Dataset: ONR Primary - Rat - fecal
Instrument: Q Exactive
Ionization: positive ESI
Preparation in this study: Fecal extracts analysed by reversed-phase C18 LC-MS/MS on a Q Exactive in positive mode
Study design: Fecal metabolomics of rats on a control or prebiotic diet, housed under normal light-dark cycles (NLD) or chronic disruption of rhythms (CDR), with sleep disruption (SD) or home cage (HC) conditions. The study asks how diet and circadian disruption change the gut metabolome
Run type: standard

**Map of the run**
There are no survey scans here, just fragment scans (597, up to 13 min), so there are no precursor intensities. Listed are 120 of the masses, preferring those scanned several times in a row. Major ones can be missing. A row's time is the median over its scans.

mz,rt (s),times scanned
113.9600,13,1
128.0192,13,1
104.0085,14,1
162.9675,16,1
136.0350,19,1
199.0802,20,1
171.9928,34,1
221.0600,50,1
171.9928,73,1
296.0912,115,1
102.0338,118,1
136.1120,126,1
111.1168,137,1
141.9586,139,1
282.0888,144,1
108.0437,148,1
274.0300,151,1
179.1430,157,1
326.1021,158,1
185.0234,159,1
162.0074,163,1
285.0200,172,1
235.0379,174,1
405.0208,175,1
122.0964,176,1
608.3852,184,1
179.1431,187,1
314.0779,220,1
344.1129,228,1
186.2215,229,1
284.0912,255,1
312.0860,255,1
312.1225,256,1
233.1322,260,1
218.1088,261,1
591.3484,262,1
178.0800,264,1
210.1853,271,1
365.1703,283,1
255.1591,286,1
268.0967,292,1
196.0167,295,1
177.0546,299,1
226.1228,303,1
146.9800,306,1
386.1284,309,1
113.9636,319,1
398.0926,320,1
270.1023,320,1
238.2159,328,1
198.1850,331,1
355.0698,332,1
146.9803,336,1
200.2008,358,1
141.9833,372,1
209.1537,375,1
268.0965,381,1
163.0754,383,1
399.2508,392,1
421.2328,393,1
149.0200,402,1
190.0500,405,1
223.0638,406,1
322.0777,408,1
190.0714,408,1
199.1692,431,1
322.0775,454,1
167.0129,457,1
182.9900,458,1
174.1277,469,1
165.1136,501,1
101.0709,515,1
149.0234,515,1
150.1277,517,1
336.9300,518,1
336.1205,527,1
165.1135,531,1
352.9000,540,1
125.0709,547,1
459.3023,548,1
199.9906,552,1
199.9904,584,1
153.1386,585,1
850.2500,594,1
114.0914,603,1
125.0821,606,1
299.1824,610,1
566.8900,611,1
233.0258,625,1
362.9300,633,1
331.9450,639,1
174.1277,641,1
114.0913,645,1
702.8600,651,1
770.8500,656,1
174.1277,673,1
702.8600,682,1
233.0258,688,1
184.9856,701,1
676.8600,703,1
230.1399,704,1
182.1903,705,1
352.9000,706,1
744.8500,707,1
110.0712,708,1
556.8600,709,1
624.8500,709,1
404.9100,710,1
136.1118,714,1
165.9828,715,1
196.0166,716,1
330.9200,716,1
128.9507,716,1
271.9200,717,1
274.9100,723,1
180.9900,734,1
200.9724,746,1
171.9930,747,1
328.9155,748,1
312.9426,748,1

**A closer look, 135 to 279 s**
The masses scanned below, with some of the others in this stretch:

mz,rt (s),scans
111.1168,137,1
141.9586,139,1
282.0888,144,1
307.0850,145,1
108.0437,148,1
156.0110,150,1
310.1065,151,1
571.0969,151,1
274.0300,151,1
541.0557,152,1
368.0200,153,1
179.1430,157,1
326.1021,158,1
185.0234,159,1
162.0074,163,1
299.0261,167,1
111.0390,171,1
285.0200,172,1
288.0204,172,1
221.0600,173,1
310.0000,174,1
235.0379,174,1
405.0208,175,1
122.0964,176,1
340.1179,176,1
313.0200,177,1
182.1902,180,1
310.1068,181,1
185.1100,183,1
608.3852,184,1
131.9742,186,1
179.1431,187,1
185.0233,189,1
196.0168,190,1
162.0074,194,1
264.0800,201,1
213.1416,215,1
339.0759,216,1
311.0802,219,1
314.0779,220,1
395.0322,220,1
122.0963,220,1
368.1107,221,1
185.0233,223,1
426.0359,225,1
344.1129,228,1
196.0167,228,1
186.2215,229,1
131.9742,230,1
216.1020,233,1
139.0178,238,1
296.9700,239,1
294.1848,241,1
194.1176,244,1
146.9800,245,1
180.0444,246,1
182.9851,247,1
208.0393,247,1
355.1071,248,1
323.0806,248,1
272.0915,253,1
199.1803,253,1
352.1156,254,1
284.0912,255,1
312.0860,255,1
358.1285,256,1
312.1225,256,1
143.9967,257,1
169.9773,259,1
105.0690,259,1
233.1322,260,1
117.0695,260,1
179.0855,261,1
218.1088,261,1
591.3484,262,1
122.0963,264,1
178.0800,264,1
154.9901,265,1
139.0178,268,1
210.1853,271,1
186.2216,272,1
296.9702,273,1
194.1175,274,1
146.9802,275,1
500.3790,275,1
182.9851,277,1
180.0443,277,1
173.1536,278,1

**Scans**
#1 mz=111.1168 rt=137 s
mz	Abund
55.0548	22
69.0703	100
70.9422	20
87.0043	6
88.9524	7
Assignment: The ion is C8H15+. (p = 1.00)

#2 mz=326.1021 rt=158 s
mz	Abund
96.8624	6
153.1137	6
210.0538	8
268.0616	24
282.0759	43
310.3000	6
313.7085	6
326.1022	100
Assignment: The ion is C18H16NO5+. (p = 0.98)

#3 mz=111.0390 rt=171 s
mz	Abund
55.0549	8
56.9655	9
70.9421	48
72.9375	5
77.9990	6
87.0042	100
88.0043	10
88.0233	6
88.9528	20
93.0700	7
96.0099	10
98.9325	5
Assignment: No confident match or formula.

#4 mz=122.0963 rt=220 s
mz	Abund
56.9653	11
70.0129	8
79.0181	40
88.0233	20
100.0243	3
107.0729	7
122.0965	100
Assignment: The ion is C8H12N+. This scan alone may not settle the call.

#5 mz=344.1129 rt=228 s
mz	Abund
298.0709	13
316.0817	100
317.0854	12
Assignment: Ion C18H18NO6+, likely [M+H]+ of C18H17NO6; structure open. (p = 0.77)

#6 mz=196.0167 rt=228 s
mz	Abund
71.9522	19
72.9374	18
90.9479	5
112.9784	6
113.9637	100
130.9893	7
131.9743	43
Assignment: Reads as inorganic or metal-containing ion. (p = 0.80)

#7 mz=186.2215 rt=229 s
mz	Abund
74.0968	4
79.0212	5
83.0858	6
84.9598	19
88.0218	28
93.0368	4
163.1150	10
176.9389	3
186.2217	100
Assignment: Assigned ions: 83.0858 C6H11+, 74.0968 C4H12N+. The ion is C12H28N+.

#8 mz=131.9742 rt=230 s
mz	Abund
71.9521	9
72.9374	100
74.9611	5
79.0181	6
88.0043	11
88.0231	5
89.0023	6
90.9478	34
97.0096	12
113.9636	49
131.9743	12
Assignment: Reads as inorganic or metal-containing ion. (p = 0.80)

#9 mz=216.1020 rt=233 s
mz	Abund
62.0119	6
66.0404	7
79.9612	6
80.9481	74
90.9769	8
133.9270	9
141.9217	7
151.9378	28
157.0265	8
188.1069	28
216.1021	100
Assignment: Ion formula probably C13H14NO2+. This scan alone may not settle the call.

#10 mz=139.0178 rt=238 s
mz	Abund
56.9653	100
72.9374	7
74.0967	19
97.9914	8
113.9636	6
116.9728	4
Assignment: Reads as inorganic or metal-containing ion. (p = 0.80)

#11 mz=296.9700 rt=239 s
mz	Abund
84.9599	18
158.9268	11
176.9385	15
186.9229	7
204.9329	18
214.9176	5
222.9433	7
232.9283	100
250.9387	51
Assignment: Reads as inorganic or metal-containing ion. (p = 0.80)

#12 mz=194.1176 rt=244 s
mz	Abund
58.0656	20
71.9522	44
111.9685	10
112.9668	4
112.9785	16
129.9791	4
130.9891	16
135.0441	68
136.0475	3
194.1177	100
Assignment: Peaks explained: 135.0441 C8H7O2+, 58.0656 C3H8N+. Ion C11H16NO2+, likely [M]+ of C11H16NO2; structure open. (p = 0.81).
Ranked candidates for C11H16NO2 [M]+: 48% (4-carboxyphenyl)methyl-trimethylazanium, C[N+](C)(C)Cc1ccc(C(=O)O)cc1; 3% (3-carboxyphenyl)methyl-trimethylazanium, C[N+](C)(C)Cc1cccc(C(=O)O)c1; 49% something else

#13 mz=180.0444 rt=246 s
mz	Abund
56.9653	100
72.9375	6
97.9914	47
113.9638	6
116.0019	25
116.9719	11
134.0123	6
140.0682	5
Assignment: Probably not a sample metabolite as such: calcium adduct ion, CaC6H10N3O+. (p = 0.94)

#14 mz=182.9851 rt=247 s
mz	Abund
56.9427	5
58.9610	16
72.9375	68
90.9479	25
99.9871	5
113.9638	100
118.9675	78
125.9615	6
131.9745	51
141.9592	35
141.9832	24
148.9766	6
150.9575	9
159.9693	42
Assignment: Reads as inorganic or metal-containing ion. (p = 0.80)

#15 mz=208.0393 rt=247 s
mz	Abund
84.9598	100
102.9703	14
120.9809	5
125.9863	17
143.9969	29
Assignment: Probably not a sample metabolite as such: calcium adduct ion, CaC7H10N3O2+. (p = 0.80)

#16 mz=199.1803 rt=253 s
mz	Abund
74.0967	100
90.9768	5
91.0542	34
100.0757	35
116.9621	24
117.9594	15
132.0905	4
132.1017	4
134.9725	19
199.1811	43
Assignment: Ion C11H23N2O+, likely [M+H]+ of C11H22N2O; structure open. This scan alone may not settle the call. (p = 0.89).
Ranked candidates for C11H22N2O [M+H]+: 31% 3-cyclohexyl-1,1-diethylurea, CCN(CC)C(=O)NC1CCCCC1; 69% something else

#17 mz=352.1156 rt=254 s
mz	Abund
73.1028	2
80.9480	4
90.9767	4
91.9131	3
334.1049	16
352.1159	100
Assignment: Ion formula probably C18H19NNaO5+. (p = 0.64)

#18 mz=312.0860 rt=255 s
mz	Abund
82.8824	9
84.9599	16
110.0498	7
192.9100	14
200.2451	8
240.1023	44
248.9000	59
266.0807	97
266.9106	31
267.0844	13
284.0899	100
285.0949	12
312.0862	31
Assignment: Mass differences fit CO to 284.0899, CH2O2 to 266.0807.

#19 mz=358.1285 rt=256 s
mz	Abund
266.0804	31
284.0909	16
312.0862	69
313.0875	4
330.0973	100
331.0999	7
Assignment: Ion C19H20NO6+, likely [M+H]+ of C19H19NO6; structure open. (p = 0.88).
Ranked candidates for C19H19NO6 [M+H]+: 10% CCOC(=O)c1cn2c(cc1=O)-c1cc3c(cc1CC2)OCC(O)CO3; 90% something else

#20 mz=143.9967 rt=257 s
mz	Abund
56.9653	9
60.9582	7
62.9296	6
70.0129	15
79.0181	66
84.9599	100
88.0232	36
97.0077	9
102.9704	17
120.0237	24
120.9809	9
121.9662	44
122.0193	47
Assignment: Reads as inorganic or metal-containing ion. This scan alone may not settle the call. (p = 0.76)

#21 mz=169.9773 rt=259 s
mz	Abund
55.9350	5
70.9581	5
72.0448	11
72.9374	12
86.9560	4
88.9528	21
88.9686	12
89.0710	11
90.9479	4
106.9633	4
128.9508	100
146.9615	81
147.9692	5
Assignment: Reads as inorganic or metal-containing ion. (p = 0.80)

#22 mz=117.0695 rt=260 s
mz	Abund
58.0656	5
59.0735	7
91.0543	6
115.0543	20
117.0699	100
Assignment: The ion is C9H9+.

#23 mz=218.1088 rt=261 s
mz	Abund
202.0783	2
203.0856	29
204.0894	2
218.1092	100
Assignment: Tentative formulas, best first: C12H13FN3+, score 0.53. The first would be C12H12FN3 as [M+H]+.

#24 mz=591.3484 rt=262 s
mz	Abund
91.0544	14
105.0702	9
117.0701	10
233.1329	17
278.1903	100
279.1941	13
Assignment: Unknown.

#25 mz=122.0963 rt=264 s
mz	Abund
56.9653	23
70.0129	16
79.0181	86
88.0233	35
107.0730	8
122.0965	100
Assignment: Ion formula probably C8H12N+. This ion alone may not settle the call. Some main peaks are unassigned, so the spectrum may be mixed.

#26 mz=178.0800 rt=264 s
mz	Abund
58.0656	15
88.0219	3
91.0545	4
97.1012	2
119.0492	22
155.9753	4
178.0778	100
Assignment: Not annotated.

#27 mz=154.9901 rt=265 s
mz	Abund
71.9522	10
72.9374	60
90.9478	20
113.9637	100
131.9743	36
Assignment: Reads as inorganic or metal-containing ion. (p = 0.80)

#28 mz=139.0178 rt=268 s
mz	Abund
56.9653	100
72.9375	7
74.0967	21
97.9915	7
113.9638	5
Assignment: Reads as inorganic or metal-containing ion. (p = 0.80)

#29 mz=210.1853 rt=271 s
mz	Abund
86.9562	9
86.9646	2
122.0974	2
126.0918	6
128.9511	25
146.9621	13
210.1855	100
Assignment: Reads as inorganic or metal-containing ion. (p = 0.80)

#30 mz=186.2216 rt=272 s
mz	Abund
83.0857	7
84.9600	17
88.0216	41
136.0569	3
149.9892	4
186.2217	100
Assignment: The ion is C12H28N+.

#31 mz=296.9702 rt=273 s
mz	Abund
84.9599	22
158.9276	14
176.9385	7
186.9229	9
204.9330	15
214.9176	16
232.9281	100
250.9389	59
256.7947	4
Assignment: Reads as inorganic or metal-containing ion. (p = 0.80)

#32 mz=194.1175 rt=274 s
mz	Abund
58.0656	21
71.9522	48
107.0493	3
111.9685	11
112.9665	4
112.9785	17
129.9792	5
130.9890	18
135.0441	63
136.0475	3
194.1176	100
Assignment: Fragment formulas: 135.0441 C8H7O2+, 107.0493 C7H7O+, 58.0656 C3H8N+. Ion C11H16NO2+, likely [M]+ of C11H16NO2; structure open.

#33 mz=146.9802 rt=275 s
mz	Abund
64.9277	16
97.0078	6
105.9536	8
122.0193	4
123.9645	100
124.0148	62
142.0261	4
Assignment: Reads as inorganic or metal-containing ion. This scan alone may not settle the call. (p = 0.71)

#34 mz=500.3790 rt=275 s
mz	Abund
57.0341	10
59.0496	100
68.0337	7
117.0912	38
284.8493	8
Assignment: Assigned ions: 117.0912 C6H13O2+, 59.0496 C3H7O+. [M+NH4]+ of C24H50O9, probably PPG (8), CC(O)COC(C)COC(C)COC(C)COC(C)COC(C)COC(C)COC(C)CO. (p = 0.79). Class: Organooxygen compounds.
Ranked candidates for C24H50O9 [M+NH4]+: 79% PPG (8), CC(O)COC(C)COC(C)COC(C)COC(C)COC(C)COC(C)COC(C)CO; 21% something else

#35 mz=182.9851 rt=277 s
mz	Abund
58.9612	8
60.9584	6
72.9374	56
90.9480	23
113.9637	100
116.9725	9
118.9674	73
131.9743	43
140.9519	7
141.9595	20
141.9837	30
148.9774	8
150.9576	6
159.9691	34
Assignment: Reads as inorganic or metal-containing ion. (p = 0.80)

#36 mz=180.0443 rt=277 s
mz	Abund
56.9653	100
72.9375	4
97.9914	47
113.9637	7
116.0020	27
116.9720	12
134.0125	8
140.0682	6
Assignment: Probably not a sample metabolite as such: calcium adduct ion, CaC6H10N3O+. (p = 0.94)

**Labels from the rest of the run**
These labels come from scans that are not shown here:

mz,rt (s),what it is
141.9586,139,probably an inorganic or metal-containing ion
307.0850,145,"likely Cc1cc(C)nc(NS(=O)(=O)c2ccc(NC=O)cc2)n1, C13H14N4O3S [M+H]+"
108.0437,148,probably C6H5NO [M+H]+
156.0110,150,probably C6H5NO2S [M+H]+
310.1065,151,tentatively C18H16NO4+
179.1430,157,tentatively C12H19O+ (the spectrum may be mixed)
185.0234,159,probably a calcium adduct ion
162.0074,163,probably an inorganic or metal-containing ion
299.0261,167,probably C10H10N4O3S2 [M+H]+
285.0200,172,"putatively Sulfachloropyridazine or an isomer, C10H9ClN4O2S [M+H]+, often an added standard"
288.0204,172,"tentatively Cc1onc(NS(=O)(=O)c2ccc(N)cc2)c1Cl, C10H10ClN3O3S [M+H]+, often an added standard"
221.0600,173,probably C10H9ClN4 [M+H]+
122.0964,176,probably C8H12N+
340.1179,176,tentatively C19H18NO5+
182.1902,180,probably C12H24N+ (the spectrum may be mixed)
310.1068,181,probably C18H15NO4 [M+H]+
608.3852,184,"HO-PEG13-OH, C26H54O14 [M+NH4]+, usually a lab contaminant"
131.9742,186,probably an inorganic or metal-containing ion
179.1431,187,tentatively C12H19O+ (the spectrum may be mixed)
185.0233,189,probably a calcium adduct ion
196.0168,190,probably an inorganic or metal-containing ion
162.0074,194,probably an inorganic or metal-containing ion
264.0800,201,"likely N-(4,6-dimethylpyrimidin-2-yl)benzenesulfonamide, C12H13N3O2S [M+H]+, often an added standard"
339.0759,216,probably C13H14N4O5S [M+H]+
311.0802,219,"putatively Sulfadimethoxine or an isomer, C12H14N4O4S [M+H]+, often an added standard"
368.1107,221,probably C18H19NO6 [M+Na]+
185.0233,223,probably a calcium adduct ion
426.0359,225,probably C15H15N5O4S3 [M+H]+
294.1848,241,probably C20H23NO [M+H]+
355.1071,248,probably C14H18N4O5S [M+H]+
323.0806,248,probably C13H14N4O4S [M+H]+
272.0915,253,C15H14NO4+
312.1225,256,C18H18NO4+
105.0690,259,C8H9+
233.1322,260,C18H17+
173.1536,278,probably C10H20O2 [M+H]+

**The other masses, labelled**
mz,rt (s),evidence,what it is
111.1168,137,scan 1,C8H15+
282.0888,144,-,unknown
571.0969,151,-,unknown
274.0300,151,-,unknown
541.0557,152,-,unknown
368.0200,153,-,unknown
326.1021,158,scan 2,C18H16NO5+
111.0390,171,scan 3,unknown
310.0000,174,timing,"probably [M+Na]+ of the molecule that gives 288.0204 (tentatively Cc1onc(NS(=O)(=O)c2ccc(N)cc2)c1Cl), often an added standard"
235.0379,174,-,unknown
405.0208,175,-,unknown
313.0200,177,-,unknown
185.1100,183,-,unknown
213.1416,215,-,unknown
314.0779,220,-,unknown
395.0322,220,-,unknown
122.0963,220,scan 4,probably C8H12N+
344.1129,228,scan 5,probably C18H17NO6 [M+H]+
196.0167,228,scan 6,probably an inorganic or metal-containing ion
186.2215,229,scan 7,probably C12H28N+
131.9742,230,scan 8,probably an inorganic or metal-containing ion
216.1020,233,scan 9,tentatively C13H14NO2+
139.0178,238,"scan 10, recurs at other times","probably an inorganic or metal-containing ion (perhaps background, or a peak's tail)"
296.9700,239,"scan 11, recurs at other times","probably an inorganic or metal-containing ion (perhaps background, or a peak's tail)"
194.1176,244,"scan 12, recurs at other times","probably C11H16NO2 [M]+ (perhaps background, or a peak's tail)"
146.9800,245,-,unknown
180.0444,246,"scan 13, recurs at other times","probably a calcium adduct ion (perhaps background, or a peak's tail)"
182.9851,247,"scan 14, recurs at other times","probably an inorganic or metal-containing ion (perhaps background, or a peak's tail)"
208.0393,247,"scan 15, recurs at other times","probably a calcium adduct ion (perhaps background, or a peak's tail)"
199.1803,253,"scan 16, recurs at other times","probably C11H22N2O [M+H]+ (perhaps background, or a peak's tail)"
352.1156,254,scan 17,tentatively C18H19NNaO5+
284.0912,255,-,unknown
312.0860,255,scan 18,unknown
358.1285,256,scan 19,probably C19H19NO6 [M+H]+
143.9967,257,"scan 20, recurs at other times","probably an inorganic or metal-containing ion (perhaps background, or a peak's tail)"
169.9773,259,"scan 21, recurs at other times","probably an inorganic or metal-containing ion (perhaps background, or a peak's tail)"
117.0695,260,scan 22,probably C9H9+
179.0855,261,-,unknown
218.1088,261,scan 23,unknown
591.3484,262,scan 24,unknown
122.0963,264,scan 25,tentatively C8H12N+ (the spectrum may be mixed)
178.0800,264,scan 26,unknown
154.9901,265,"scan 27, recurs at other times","probably an inorganic or metal-containing ion (perhaps background, or a peak's tail)"
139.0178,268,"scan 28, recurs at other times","probably an inorganic or metal-containing ion (perhaps background, or a peak's tail)"
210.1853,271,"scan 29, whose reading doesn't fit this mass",unknown
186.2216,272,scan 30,probably C12H28N+
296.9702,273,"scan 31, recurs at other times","probably an inorganic or metal-containing ion (perhaps background, or a peak's tail)"
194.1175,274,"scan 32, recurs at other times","probably C11H16NO2 [M]+ (perhaps background, or a peak's tail)"
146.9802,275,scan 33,probably an inorganic or metal-containing ion
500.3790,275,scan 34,"likely PPG (8), C24H50O9 [M+NH4]+, usually a lab contaminant"
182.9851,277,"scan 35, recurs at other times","probably an inorganic or metal-containing ion (perhaps background, or a peak's tail)"
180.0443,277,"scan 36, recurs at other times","probably a calcium adduct ion (perhaps background, or a peak's tail)"

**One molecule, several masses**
- At 172 s, 2 masses probably come from one molecule, tentatively Cc1onc(NS(=O)(=O)c2ccc(N)cc2)c1Cl (C10H10ClN3O3S), often an added standard: 288.0204 [M+H]+ and 310.0000 [M+Na]+.